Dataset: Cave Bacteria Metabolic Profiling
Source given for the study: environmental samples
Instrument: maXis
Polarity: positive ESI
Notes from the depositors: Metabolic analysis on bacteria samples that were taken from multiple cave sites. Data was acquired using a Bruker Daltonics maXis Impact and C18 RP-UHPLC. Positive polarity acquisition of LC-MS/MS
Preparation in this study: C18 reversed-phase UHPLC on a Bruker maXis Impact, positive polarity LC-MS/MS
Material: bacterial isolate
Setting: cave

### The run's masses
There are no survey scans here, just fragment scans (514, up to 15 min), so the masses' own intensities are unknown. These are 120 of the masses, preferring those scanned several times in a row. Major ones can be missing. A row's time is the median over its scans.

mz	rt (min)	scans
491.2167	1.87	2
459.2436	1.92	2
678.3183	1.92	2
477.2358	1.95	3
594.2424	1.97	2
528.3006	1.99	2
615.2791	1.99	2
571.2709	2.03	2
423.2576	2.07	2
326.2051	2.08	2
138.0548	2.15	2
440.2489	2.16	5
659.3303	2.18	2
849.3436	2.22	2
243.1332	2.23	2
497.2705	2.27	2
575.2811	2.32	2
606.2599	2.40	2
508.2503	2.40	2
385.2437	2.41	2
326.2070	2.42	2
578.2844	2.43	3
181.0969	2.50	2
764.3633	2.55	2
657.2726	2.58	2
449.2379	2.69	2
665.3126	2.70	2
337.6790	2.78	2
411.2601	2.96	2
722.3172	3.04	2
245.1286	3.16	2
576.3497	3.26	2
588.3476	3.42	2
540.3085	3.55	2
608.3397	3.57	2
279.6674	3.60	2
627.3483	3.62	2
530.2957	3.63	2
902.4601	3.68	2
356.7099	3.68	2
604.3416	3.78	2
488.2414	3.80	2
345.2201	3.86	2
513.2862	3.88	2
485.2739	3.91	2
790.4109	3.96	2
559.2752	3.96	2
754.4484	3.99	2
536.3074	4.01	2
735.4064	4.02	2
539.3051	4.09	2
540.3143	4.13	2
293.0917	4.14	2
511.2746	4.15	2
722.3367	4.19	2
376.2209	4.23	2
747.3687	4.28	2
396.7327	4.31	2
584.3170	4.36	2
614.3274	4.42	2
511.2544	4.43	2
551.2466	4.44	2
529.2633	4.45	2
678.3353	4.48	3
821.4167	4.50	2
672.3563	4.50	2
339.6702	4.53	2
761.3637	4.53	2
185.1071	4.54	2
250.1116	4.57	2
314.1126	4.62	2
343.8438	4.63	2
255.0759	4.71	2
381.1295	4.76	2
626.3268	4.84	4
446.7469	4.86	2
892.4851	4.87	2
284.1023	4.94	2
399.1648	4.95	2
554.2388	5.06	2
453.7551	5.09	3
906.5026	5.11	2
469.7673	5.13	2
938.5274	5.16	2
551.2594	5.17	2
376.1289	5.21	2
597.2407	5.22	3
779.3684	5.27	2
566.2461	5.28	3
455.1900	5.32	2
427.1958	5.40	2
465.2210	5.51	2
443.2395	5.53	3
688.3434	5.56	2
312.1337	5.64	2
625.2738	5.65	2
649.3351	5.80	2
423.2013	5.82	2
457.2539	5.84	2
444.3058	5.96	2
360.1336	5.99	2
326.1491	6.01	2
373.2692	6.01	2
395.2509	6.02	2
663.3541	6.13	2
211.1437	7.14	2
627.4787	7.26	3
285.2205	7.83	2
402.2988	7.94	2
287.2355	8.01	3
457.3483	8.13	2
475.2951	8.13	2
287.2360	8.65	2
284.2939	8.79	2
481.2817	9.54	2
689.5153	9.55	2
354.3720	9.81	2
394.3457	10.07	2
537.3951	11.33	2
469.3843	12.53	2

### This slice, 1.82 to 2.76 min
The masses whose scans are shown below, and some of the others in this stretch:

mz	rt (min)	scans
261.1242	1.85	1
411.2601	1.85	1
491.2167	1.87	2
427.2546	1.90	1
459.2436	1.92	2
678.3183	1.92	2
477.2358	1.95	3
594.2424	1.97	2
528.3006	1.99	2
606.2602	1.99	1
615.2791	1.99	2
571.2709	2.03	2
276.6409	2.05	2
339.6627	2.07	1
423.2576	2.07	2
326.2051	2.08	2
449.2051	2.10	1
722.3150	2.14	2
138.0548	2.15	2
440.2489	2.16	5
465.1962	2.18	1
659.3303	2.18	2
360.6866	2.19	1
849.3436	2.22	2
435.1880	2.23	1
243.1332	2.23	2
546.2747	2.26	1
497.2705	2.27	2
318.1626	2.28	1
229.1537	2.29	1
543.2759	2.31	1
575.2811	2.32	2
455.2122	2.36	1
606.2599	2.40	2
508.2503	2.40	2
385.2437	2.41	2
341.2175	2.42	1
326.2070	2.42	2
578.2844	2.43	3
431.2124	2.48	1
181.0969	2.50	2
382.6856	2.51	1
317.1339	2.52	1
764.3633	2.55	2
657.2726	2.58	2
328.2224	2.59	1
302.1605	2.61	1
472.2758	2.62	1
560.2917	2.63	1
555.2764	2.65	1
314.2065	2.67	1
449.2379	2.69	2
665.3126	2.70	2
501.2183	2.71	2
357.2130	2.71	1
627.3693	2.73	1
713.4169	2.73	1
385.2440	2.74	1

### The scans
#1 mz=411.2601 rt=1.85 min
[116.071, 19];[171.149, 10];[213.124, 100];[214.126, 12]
Likely CC(C)C(N)C(=O)NC(C(=O)N1CCCC1C(=O)N1CCCC1C(=O)O)C(C)C or a close isomer (C20H34N4O5, [M+H]+).
Peaks:
  213.124 = C10H17N2O3+ (C10H18N2O2 lost)
  171.149 = C9H19N2O+
  116.071 = C5H10NO2+

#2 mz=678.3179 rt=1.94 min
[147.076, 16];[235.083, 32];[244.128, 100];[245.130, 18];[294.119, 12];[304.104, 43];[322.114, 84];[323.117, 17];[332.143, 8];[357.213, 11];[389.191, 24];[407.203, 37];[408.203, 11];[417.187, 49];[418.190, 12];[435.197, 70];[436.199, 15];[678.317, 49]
Tentative composition C29H44N9O10+.
Peaks:
  147.076 = C5H11N2O3+

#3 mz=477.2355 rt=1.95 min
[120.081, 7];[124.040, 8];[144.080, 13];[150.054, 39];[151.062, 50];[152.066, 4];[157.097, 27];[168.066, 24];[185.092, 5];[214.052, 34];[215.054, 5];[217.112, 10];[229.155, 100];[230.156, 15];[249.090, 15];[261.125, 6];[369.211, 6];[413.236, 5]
Ion C20H37N4O7S+, likely [M+H]+ of C20H36N4O7S; structure open.
Peaks:
  369.211 = C17H29N4O5+ (C3H8O2S lost)
  229.155 = C11H21N2O3+
  217.112 = C8H17N4OS+
  185.092 = C8H13N2O3+
  168.066 = C8H10NO3+
  157.097 = C7H13N2O2+
  150.054 = C8H8NO2+
  144.080 = C10H10N+
  124.040 = C6H6NO2+
  120.081 = C8H10N+

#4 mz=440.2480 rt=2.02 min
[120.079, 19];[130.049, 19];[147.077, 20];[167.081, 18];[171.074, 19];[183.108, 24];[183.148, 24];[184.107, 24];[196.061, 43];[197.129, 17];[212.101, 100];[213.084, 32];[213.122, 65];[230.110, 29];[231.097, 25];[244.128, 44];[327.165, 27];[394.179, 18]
Ion C20H34N5O6+, likely [M+H]+ of C20H33N5O6; structure open. This scan alone may not settle the call.
Chance of each structure for C20H33N5O6 [M+H]+:
  CCC(C)C(N)C(=O)N1CCCC1C(=O)NC(CC(N)=O)C(=O)N1CCCC1C(=O)O (in silico): 0.06
  CC(C)CC(N)C(=O)N1CCCC1C(=O)NC(CC(N)=O)C(=O)N1CCCC1C(=O)O (in silico): 0.05
  something else: 0.89
Peaks:
  327.165 = C14H23N4O5+ (C6H11NO lost)
  231.097 = C9H15N2O5+
  213.084 = C4H13N4O6+
  197.129 = C10H17N2O2+
  184.107 = C8H14N3O2+
  183.148 = C10H19N2O+
  183.108 = C4H15N4O4+
  167.081 = C8H11N2O2+
  147.077 = C5H11N2O3+
  130.049 = C5H8NO3+

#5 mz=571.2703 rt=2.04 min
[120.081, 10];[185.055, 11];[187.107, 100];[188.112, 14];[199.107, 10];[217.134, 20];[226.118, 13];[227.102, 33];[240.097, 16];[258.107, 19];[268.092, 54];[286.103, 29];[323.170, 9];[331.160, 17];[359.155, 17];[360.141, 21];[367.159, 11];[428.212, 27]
Tentative composition C24H39N6O10+. This ion alone may not settle the call.
Peaks:
  428.212 = C18H30N5O7+ (C6H9NO3 lost)
  268.092 = C11H14N3O5+
  240.097 = C10H14N3O4+
  226.118 = C10H16N3O3+
  217.134 = C13H17N2O+
  199.107 = C9H15N2O3+
  187.107 = C8H15N2O3+
  120.081 = C8H10N+

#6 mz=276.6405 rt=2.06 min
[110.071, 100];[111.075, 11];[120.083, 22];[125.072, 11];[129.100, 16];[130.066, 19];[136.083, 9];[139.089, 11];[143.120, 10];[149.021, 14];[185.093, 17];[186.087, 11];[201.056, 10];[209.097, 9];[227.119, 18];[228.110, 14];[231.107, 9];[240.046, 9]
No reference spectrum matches. No confident formula.

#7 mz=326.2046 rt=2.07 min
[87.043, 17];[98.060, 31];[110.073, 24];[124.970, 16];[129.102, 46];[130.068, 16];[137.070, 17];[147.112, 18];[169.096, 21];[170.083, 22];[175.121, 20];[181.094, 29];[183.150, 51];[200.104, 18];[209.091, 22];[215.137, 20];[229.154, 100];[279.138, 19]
Ion C16H28N3O4+, likely [M+H]+ of C16H27N3O4; structure open. This scan alone may not settle the call.
Chance of each structure for C16H27N3O4 [M+H]+:
  Pro-Pro-Ile, CCC(C)C(NC(=O)C1CCCN1C(=O)C1CCCN1)C(=O)O: 0.07
  Pro-Ile-Pro, CCC(C)C(NC(=O)C1CCCN1)C(=O)N1CCCC1C(=O)O: 0.03
  something else: 0.90
Peaks:
  229.154 = C11H21N2O3+ (C5H7NO lost)
  209.091 = C10H13N2O3+ (C6H15NO lost)
  183.150 = C10H19N2O+ (C6H9NO3 lost)
  170.083 = C8H12NO3+ (C8H16N2O lost)
  169.096 = C8H13N2O2+ (C8H15NO2 lost)
  147.112 = C6H15N2O2+ (C10H13NO2 lost)
  137.070 = C7H9N2O+ (C9H19NO3 lost)
  129.102 = C6H13N2O+ (C10H15NO3 lost)
  98.060 = C5H8NO+
  87.043 = C4H7O2+

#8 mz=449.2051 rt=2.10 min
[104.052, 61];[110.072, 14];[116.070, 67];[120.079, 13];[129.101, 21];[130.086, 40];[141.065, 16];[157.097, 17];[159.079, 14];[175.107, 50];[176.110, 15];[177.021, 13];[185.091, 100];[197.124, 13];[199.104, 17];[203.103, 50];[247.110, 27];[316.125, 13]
Tentatively CSCCC(NC(=O)C(NC(=O)C(N)C(C)O)C(C)O)C(=O)N1CCCC1C(=O)O or a related isomer (C18H32N4O7S, [M+H]+). Class: Carboxylic acids and derivatives.
Peaks:
  247.110 = C10H19N2O3S+
  203.103 = C8H15N2O4+
  199.104 = C4H15N4O5+
  197.124 = C5H17N4O4+
  185.091 = C8H13N2O3+
  177.021 = C6H9O4S+
  175.107 = C7H15N2O3+
  157.097 = C7H13N2O2+
  141.065 = C6H9N2O2+
  130.086 = C6H12NO2+
  129.101 = C6H13N2O+
  116.070 = C5H10NO2+
  110.072 = C5H8N3+
  104.052 = C4H10NS+

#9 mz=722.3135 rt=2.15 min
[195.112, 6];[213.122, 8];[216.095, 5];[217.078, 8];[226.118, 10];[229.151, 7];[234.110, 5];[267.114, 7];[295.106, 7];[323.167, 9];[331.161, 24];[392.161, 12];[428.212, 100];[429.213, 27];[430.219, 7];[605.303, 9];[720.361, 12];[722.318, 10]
Ion C32H48N7O10S+, likely [M+H]+ of C32H47N7O10S; structure open.
Chance of each structure for C32H47N7O10S [M+H]+:
  CS(=O)CCC(N)C(=O)NC(Cc1ccccc1)C(=O)N1CCCC1C(=O)N1CCCC1C(=O)NC(CCC(N)=O)C(=O)NC(CO)C(=O)O (in silico): 0.20
  something else: 0.80
Peaks:
  722.318 = precursor
  226.118 = C10H16N3O3+
  213.122 = C10H17N2O3+
  195.112 = C10H15N2O2+

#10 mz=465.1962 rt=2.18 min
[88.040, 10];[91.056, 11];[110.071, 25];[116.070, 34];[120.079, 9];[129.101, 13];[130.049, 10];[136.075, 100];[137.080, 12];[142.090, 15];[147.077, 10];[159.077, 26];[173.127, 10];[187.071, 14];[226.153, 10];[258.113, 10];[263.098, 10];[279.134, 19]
Ion C21H29N4O8+, likely [M+H]+ of C21H28N4O8; structure open. This scan alone may not settle the call.
Peaks:
  279.134 = C14H19N2O4+ (C7H10N2O4 lost)
  263.098 = C8H15N4O6+
  258.113 = C15H16NO3+
  226.153 = C11H20N3O2+
  187.071 = C7H11N2O4+
  173.127 = C8H17N2O2+
  159.077 = C6H11N2O3+
  147.077 = C5H11N2O3+
  136.075 = C8H10NO+
  130.049 = C5H8NO3+
  129.101 = C6H13N2O+
  120.079 = C8H10N+
  116.070 = C5H10NO2+
  110.071 = C5H8N3+
  91.056 = C7H7+
  88.040 = C3H6NO2+

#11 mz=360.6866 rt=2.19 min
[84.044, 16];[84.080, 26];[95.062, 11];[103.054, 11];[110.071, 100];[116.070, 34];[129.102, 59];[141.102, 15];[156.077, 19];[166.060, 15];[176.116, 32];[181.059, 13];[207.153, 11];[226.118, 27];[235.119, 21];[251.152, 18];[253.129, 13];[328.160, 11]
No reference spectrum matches. No confident formula. Low-mass fragments fit 116.070 C5H10NO2+, 95.062 C5H7N2+, 84.080 C5H10N+. Often a marker: 84.080 (lysine or pipecolate immonium); isomers are possible.

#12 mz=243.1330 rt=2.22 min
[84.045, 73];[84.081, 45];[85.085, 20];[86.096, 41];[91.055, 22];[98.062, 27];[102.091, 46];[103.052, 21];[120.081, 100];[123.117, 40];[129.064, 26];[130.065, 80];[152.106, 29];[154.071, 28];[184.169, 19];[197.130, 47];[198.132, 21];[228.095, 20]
Tentative composition C11H19N2O4+.
Peaks:
  197.130 = C10H17N2O2+ (CH2O2 lost)
  152.106 = C9H14NO+ (C2H5NO3 lost)
  130.065 = C9H8N+
  129.064 = C5H9N2O2+ (C6H10O2 lost)
  123.117 = C9H15+ (C2H4N2O4 lost)
  120.081 = C8H10N+ (C3H9NO4 lost)
  103.052 = C3H7N2O2+ (C8H12O2 lost)
  102.091 = C5H12NO+ (C6H7NO3 lost)
  98.062 = C5H8NO+ (C6H11NO3 lost)
  91.055 = C7H7+ (C4H12N2O4 lost)
  86.096 = C5H12N+ (C6H7NO4 lost)
  84.081 = C5H10N+ (C6H9NO4 lost)
  84.045 = C4H6NO+ (C7H13NO3 lost)

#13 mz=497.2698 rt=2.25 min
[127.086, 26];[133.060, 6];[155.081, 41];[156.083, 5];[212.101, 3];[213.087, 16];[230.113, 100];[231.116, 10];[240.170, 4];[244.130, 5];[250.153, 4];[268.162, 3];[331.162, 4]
Tentatively CCC(C)C(NC(=O)C1CCCN1C(=O)CN)C(=O)N1CCCC1C(=O)NC(CC(N)=O)C(=O)O or a related isomer (C22H36N6O7, [M+H]+). Class: Polypeptides.
Peaks:
  244.130 = C10H18N3O4+
  240.170 = C12H22N3O2+
  230.113 = C9H16N3O4+
  155.081 = C7H11N2O2+
  133.060 = C4H9N2O3+
  127.086 = C6H11N2O+

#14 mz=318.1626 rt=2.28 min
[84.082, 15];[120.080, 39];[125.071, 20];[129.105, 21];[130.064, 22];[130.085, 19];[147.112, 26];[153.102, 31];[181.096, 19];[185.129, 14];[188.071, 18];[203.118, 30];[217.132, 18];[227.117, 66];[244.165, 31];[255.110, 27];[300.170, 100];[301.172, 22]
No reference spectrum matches. No confident formula. Low-mass fragments fit 84.082 C5H10N+. Often a marker: 84.082 (lysine or pipecolate immonium); isomers are possible.

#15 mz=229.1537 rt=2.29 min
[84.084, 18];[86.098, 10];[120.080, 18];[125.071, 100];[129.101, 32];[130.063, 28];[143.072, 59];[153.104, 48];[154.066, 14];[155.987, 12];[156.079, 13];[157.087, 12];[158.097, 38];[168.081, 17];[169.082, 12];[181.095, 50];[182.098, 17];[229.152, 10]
Tentative composition C11H21N2O3+. This scan alone may not settle the call.
Peaks:
  181.095 = C9H13N2O2+
  158.097 = C11H12N+
  157.087 = C8H13O3+ (C3H8N2 lost)
  153.104 = C8H13N2O+ (C3H8O2 lost)
  143.072 = C7H11O3+ (C4H10N2 lost)
  129.101 = C6H13N2O+ (C5H8O2 lost)
  125.071 = C6H9N2O+ (C5H12O2 lost)
  120.080 = C8H10N+

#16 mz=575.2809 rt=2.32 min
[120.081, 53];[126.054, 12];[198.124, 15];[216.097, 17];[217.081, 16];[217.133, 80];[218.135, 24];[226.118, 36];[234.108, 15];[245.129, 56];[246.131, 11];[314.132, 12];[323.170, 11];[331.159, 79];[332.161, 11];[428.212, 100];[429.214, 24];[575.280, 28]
Likely NC(=O)CCC(NC(=O)C1CCCN1C(=O)C1CCCN1C(=O)C(N)Cc1ccccc1)C(=O)NC(CO)C(=O)O or a close isomer (C27H38N6O8, [M+H]+). Class: Polypeptides.
Peaks:
  575.280 = precursor
  245.129 = C14H17N2O2+
  234.108 = C8H16N3O5+
  226.118 = C10H16N3O3+
  217.133 = C13H17N2O+
  216.097 = C8H14N3O4+
  198.124 = C9H16N3O2+
  126.054 = C6H8NO2+
  120.081 = C8H10N+

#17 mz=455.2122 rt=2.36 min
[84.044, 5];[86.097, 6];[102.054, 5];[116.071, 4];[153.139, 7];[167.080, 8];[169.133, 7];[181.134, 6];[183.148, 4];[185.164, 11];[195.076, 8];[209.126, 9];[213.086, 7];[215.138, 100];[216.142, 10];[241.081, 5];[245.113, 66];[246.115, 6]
Ion C20H31N4O8+, likely [M+H]+ of C20H30N4O8; structure open.
Chance of each structure for C20H30N4O8 [M+H]+:
  CC(C)C(NC(=O)C1CCCN1C(=O)C(CCC(=O)O)NC(=O)C1CCC(=O)N1)C(=O)O (in silico): 0.16
  something else: 0.84
Peaks:
  245.113 = C10H17N2O5+
  215.138 = C10H19N2O3+
  213.086 = C9H13N2O4+
  195.076 = C9H11N2O3+
  185.164 = C10H21N2O+
  181.134 = C10H17N2O+
  169.133 = C9H17N2O+
  167.080 = C8H11N2O2+
  153.139 = C9H17N2+
  116.071 = C5H10NO2+
  102.054 = C4H8NO2+
  86.097 = C5H12N+
  84.044 = C4H6NO+

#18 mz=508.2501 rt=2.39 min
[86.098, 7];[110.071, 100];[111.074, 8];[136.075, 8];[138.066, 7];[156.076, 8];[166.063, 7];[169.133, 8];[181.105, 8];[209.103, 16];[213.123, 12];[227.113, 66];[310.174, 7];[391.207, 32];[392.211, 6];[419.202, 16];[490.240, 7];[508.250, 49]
Ion C22H34N7O7+, likely [M+H]+ of C22H33N7O7; structure open. Class: Polypeptides.
Chance of each structure for C22H33N7O7 [M+H]+:
  CCC(C)C(NC(=O)CNC(=O)C1CCC(=O)N1)C(=O)NC(Cc1cnc[nH]1)C(=O)NC(C)C(=O)O (in silico): 0.21
  something else: 0.79
Peaks:
  508.250 = precursor
  490.240 = C22H32N7O6+ (H2O lost)
  419.202 = C19H27N6O5+ (C3H7NO2 lost)
  391.207 = C18H27N6O4+ (C4H7NO3 lost)
  213.123 = C10H17N2O3+
  169.133 = C9H17N2O+
  156.076 = C6H10N3O2+
  138.066 = C6H8N3O+
  136.075 = C8H10NO+
  110.071 = C5H8N3+
  86.098 = C5H12N+

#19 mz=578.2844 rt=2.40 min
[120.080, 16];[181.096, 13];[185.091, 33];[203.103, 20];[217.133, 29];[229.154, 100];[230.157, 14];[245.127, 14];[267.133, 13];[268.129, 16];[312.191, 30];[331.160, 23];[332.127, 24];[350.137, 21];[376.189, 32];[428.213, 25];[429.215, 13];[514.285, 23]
Ion C24H44N5O9S+, likely [M+H]+ of C24H43N5O9S; structure open.
Peaks:
  268.129 = C12H18N3O4+
  229.154 = C11H21N2O3+
  217.133 = C13H17N2O+
  203.103 = C8H15N2O4+
  185.091 = C8H13N2O3+
  181.096 = C9H13N2O2+
  120.080 = C8H10N+

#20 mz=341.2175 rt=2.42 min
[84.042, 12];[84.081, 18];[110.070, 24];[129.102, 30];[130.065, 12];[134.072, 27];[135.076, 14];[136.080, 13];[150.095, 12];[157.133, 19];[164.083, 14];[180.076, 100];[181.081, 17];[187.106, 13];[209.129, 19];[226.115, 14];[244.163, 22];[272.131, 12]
Tentative composition C16H29N4O4+. This scan alone may not settle the call.
Peaks:
  209.129 = C11H17N2O2+ (C5H12N2O2 lost)
  187.106 = C8H15N2O3+ (C8H14N2O lost)
  180.076 = C8H10N3O2+ (C8H19NO2 lost)
  157.133 = C8H17N2O+ (C8H12N2O3 lost)
  135.076 = C4H11N2O3+
  134.072 = C7H8N3+
  130.065 = C9H8N+
  129.102 = C6H13N2O+
  110.070 = C5H8N3+
  84.081 = C5H10N+

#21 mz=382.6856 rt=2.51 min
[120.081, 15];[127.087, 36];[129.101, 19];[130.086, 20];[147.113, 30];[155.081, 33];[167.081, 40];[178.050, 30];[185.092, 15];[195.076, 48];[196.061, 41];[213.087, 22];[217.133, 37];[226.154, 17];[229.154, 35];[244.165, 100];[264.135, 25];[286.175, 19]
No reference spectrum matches. No confident formula.

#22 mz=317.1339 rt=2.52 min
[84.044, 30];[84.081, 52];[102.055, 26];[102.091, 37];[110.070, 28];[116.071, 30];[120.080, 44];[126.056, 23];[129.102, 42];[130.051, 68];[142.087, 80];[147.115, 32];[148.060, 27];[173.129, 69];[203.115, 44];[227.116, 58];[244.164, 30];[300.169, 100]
Tentative composition C13H21N2O7+. This spectrum alone may not be enough to confirm it.
Peaks:
  173.129 = C8H17N2O2+ (C5H4O5 lost)
  148.060 = C5H10NO4+ (C8H11NO3 lost)
  147.115 = C11H15+ (C2H6N2O7 lost)
  142.087 = C7H12NO2+ (C6H9NO5 lost)
  130.051 = C5H8NO3+ (C8H13NO4 lost)
  129.102 = C6H13N2O+ (C7H8O6 lost)
  126.056 = C6H8NO2+ (C7H13NO5 lost)
  120.080 = C8H10N+ (C5H11NO7 lost)
  116.071 = C5H10NO2+
  102.091 = C5H12NO+
  102.055 = C4H8NO2+
  84.081 = C5H10N+
  84.044 = C4H6NO+

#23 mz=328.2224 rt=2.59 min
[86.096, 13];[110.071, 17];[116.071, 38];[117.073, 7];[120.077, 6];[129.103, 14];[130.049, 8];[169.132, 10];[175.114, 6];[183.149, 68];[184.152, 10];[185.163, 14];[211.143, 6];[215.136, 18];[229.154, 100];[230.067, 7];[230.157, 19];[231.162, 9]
Tentatively Diprotin B, CC(C)CC(NC(=O)C1CCCN1C(=O)C(N)C(C)C)C(=O)O or a related isomer (C16H29N3O4, [M+H]+).
Chance of each structure for C16H29N3O4 [M+H]+:
  Diprotin B, CC(C)CC(NC(=O)C1CCCN1C(=O)C(N)C(C)C)C(=O)O: 0.26
  CCC(C)C(NC(=O)C1CCCN1C(=O)C(N)C(C)C)C(=O)O: 0.14
  something else: 0.60
Peaks:
  229.154 = C11H21N2O3+ (C5H9NO lost)
  211.143 = C11H19N2O2+ (C5H11NO2 lost)
  185.163 = C10H21N2O+ (C6H9NO3 lost)
  183.149 = C10H19N2O+ (C6H11NO3 lost)
  169.132 = C9H17N2O+ (C7H13NO3 lost)
  130.049 = C5H8NO3+ (C11H22N2O lost)
  129.103 = C6H13N2O+ (C10H17NO3 lost)
  120.077 = C3H10N3O2+
  116.071 = C5H10NO2+
  110.071 = C5H8N3+
  86.096 = C5H12N+

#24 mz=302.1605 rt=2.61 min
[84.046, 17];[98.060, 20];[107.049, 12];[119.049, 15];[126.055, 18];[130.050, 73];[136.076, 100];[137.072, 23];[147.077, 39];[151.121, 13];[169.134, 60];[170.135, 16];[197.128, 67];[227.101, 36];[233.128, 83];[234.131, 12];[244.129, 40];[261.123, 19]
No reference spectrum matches. No confident formula.

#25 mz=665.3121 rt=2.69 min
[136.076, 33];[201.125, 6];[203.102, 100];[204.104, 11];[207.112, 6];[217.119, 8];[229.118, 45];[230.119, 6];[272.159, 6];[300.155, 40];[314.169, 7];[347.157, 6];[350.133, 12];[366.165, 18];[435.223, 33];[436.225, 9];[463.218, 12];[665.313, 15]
Ion C30H45N6O11+, likely [M+H]+ of C30H44N6O11; structure open.
Peaks:
  665.313 = precursor
  207.112 = C11H15N2O2+
  201.125 = C9H17N2O3+
  136.076 = C8H10NO+

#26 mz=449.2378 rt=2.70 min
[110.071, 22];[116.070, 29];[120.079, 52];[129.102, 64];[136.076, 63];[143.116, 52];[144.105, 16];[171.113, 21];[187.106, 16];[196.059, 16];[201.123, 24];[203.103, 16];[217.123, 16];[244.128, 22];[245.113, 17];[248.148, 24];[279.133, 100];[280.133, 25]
Ion C22H33N4O6+, likely [M+H]+ of C22H32N4O6; structure open. Class: Polypeptides. This scan alone may not settle the call.
Chance of each structure for C22H32N4O6 [M+H]+:
  CCC(C)C(NC(=O)CN)C(=O)N1CCCC1C(=O)NC(Cc1ccc(O)cc1)C(=O)O (in silico): 0.15
  CC(N)C(=O)NC(C(=O)N1CCCC1C(=O)NC(Cc1ccc(O)cc1)C(=O)O)C(C)C (in silico): 0.03
  something else: 0.82
Peaks:
  280.133 = C13H18N3O4+ (C9H15NO2 lost)
  248.148 = C11H22NO5+
  245.113 = C10H17N2O5+
  244.128 = C10H18N3O4+
  217.123 = C14H17O2+
  203.103 = C8H15N2O4+
  201.123 = C9H17N2O3+
  187.106 = C8H15N2O3+
  171.113 = C8H15N2O2+
  136.076 = C8H10NO+
  129.102 = C6H13N2O+
  116.070 = C5H10NO2+
  110.071 = C5H8N3+

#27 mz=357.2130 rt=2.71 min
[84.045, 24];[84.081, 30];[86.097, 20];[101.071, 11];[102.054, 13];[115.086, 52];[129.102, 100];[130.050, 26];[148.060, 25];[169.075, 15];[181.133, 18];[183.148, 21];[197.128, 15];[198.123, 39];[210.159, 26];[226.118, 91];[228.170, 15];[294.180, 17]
Ion C16H29N4O5+, likely [M+H]+ of C16H28N4O5; structure open.
Chance of each structure for C16H28N4O5 [M+H]+:
  Pro-Gln-Ile, CCC(C)C(NC(=O)C(CCC(N)=O)NC(=O)C1CCCN1)C(=O)O: 0.16
  something else: 0.84
Peaks:
  294.180 = C15H24N3O3+ (CH5NO2 lost)
  228.170 = C11H22N3O2+ (C5H7NO3 lost)
  226.118 = C10H16N3O3+ (C6H13NO2 lost)
  210.159 = C11H20N3O+ (C5H9NO4 lost)
  198.123 = C9H16N3O2+ (C7H13NO3 lost)
  197.128 = C10H17N2O2+ (C6H12N2O3 lost)
  183.148 = C10H19N2O+ (C6H10N2O4 lost)
  181.133 = C10H17N2O+ (C6H12N2O4 lost)
  169.075 = C11H9N2+
  148.060 = C5H10NO4+
  130.050 = C5H8NO3+
  129.102 = C6H13N2O+
  115.086 = C5H11N2O+
  102.054 = C4H8NO2+
  101.071 = C4H9N2O+
  86.097 = C5H12N+
  84.081 = C5H10N+
  84.045 = C4H6NO+

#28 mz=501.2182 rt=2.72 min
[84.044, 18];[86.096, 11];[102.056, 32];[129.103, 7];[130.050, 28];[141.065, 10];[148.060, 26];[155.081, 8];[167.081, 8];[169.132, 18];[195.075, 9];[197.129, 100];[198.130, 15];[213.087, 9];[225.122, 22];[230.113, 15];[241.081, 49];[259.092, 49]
Ion C21H33N4O10+, likely [M+H]+ of C21H32N4O10; structure open. Class: Polypeptides.
Chance of each structure for C21H32N4O10 [M+H]+:
  CC(C)CC(NC(=O)C1CCC(=O)N1)C(=O)NC(CCC(=O)O)C(=O)NC(CCC(=O)O)C(=O)O (in silico): 0.08
  CCC(C)C(NC(=O)C1CCC(=O)N1)C(=O)NC(CCC(=O)O)C(=O)NC(CCC(=O)O)C(=O)O (in silico): 0.07
  something else: 0.85
Peaks:
  259.092 = C10H15N2O6+
  241.081 = C10H13N2O5+
  230.113 = C9H16N3O4+
  213.087 = C9H13N2O4+
  197.129 = C10H17N2O2+
  195.075 = C9H11N2O3+
  169.132 = C9H17N2O+
  167.081 = C8H11N2O2+
  155.081 = C7H11N2O2+
  148.060 = C5H10NO4+
  141.065 = C6H9N2O2+
  130.050 = C5H8NO3+
  129.103 = C6H13N2O+
  102.056 = C4H8NO2+
  86.096 = C5H12N+
  84.044 = C4H6NO+

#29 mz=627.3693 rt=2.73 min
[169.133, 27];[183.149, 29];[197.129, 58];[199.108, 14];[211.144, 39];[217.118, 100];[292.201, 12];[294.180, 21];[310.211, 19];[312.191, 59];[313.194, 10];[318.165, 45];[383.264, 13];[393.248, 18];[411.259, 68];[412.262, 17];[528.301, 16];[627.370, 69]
Tentatively CCC(C)C(NC(=O)C1CCCN1C(=O)C(N)C(C)C)C(=O)NC(C(=O)N1CCCC1C(=O)NC(C(=O)O)C(C)O)C(C)O or a related isomer (C29H50N6O9, [M+H]+). Class: Polypeptides.
Chance of each structure for C29H50N6O9 [M+H]+:
  CCC(C)C(NC(=O)C1CCCN1C(=O)C(N)C(C)C)C(=O)NC(C(=O)N1CCCC1C(=O)NC(C(=O)O)C(C)O)C(C)O: 0.38
  CC(C)CC(NC(=O)C1CCCN1C(=O)C(N)C(C)C)C(=O)NC(C(=O)N1CCCC1C(=O)NC(C(=O)O)C(C)O)C(C)O (in silico): 0.04
  something else: 0.58
Peaks:
  627.370 = precursor
  528.301 = C24H42N5O8+ (C5H9NO lost)
  211.144 = C11H19N2O2+
  199.108 = C9H15N2O3+
  197.129 = C10H17N2O2+
  183.149 = C10H19N2O+
  169.133 = C9H17N2O+

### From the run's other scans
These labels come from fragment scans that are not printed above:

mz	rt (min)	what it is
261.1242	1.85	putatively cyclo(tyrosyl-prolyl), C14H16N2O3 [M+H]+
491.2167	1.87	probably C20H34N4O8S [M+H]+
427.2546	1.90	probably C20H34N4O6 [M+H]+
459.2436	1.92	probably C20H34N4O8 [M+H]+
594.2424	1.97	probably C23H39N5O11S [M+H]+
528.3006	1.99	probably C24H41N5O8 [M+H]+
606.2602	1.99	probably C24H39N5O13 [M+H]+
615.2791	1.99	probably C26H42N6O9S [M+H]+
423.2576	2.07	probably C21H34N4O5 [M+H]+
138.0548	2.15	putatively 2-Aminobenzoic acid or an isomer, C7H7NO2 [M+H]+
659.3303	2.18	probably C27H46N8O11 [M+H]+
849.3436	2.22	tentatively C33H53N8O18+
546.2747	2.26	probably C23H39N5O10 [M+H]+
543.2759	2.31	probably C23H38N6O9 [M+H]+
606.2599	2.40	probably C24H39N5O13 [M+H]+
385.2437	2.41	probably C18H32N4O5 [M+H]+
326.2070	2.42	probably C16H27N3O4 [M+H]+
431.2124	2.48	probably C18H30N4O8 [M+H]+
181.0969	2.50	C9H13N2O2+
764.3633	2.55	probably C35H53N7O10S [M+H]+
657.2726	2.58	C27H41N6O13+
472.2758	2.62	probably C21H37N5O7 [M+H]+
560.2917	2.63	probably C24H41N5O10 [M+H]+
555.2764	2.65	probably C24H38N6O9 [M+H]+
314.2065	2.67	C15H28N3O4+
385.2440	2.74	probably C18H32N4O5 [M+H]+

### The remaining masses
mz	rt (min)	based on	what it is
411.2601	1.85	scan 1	likely CC(C)C(N)C(=O)NC(C(=O)N1CCCC1C(=O)N1CCCC1C(=O)O)C(C)C or an isomer, C20H34N4O5 [M+H]+
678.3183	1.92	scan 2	tentatively C29H44N9O10+
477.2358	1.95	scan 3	probably C20H36N4O7S [M+H]+
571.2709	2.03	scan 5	tentatively C24H39N6O10+
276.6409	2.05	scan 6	unknown
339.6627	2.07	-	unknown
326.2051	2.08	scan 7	probably C16H27N3O4 [M+H]+
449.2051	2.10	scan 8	tentatively CSCCC(NC(=O)C(NC(=O)C(N)C(C)O)C(C)O)C(=O)N1CCCC1C(=O)O or an isomer, C18H32N4O7S [M+H]+
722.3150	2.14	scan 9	probably C32H47N7O10S [M+H]+
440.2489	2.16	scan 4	probably C20H33N5O6 [M+H]+
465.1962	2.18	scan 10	probably C21H28N4O8 [M+H]+
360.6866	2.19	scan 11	unknown
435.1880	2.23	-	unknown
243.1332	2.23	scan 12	tentatively C11H19N2O4+
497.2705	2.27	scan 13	tentatively CCC(C)C(NC(=O)C1CCCN1C(=O)CN)C(=O)N1CCCC1C(=O)NC(CC(N)=O)C(=O)O or an isomer, C22H36N6O7 [M+H]+
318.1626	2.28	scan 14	unknown
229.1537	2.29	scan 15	tentatively C11H21N2O3+
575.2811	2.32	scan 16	likely NC(=O)CCC(NC(=O)C1CCCN1C(=O)C1CCCN1C(=O)C(N)Cc1ccccc1)C(=O)NC(CO)C(=O)O or an isomer, C27H38N6O8 [M+H]+
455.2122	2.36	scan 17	probably C20H30N4O8 [M+H]+
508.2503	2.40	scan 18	probably C22H33N7O7 [M+H]+
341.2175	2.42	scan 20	tentatively C16H29N4O4+
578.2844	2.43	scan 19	probably C24H43N5O9S [M+H]+
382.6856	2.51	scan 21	unknown
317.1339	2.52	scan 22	tentatively C13H21N2O7+
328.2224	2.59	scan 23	tentatively Diprotin B or an isomer, C16H29N3O4 [M+H]+
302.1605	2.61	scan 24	unknown
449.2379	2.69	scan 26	probably C22H32N4O6 [M+H]+
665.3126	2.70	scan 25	probably C30H44N6O11 [M+H]+
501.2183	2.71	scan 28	probably C21H32N4O10 [M+H]+
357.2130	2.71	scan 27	probably C16H28N4O5 [M+H]+
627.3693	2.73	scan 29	tentatively CCC(C)C(NC(=O)C1CCCN1C(=O)C(N)C(C)C)C(=O)NC(C(=O)N1CCCC1C(=O)NC(C(=O)O)C(C)O)C(C)O or an isomer, C29H50N6O9 [M+H]+
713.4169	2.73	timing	probably [2M+H]+ of the molecule that gives 357.2130 (C16H28N4O5)

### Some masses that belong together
- At 2.71 min, 2 masses probably come from one molecule, C16H28N4O5: 357.2130 [M+H]+ and 713.4169 [2M+H]+.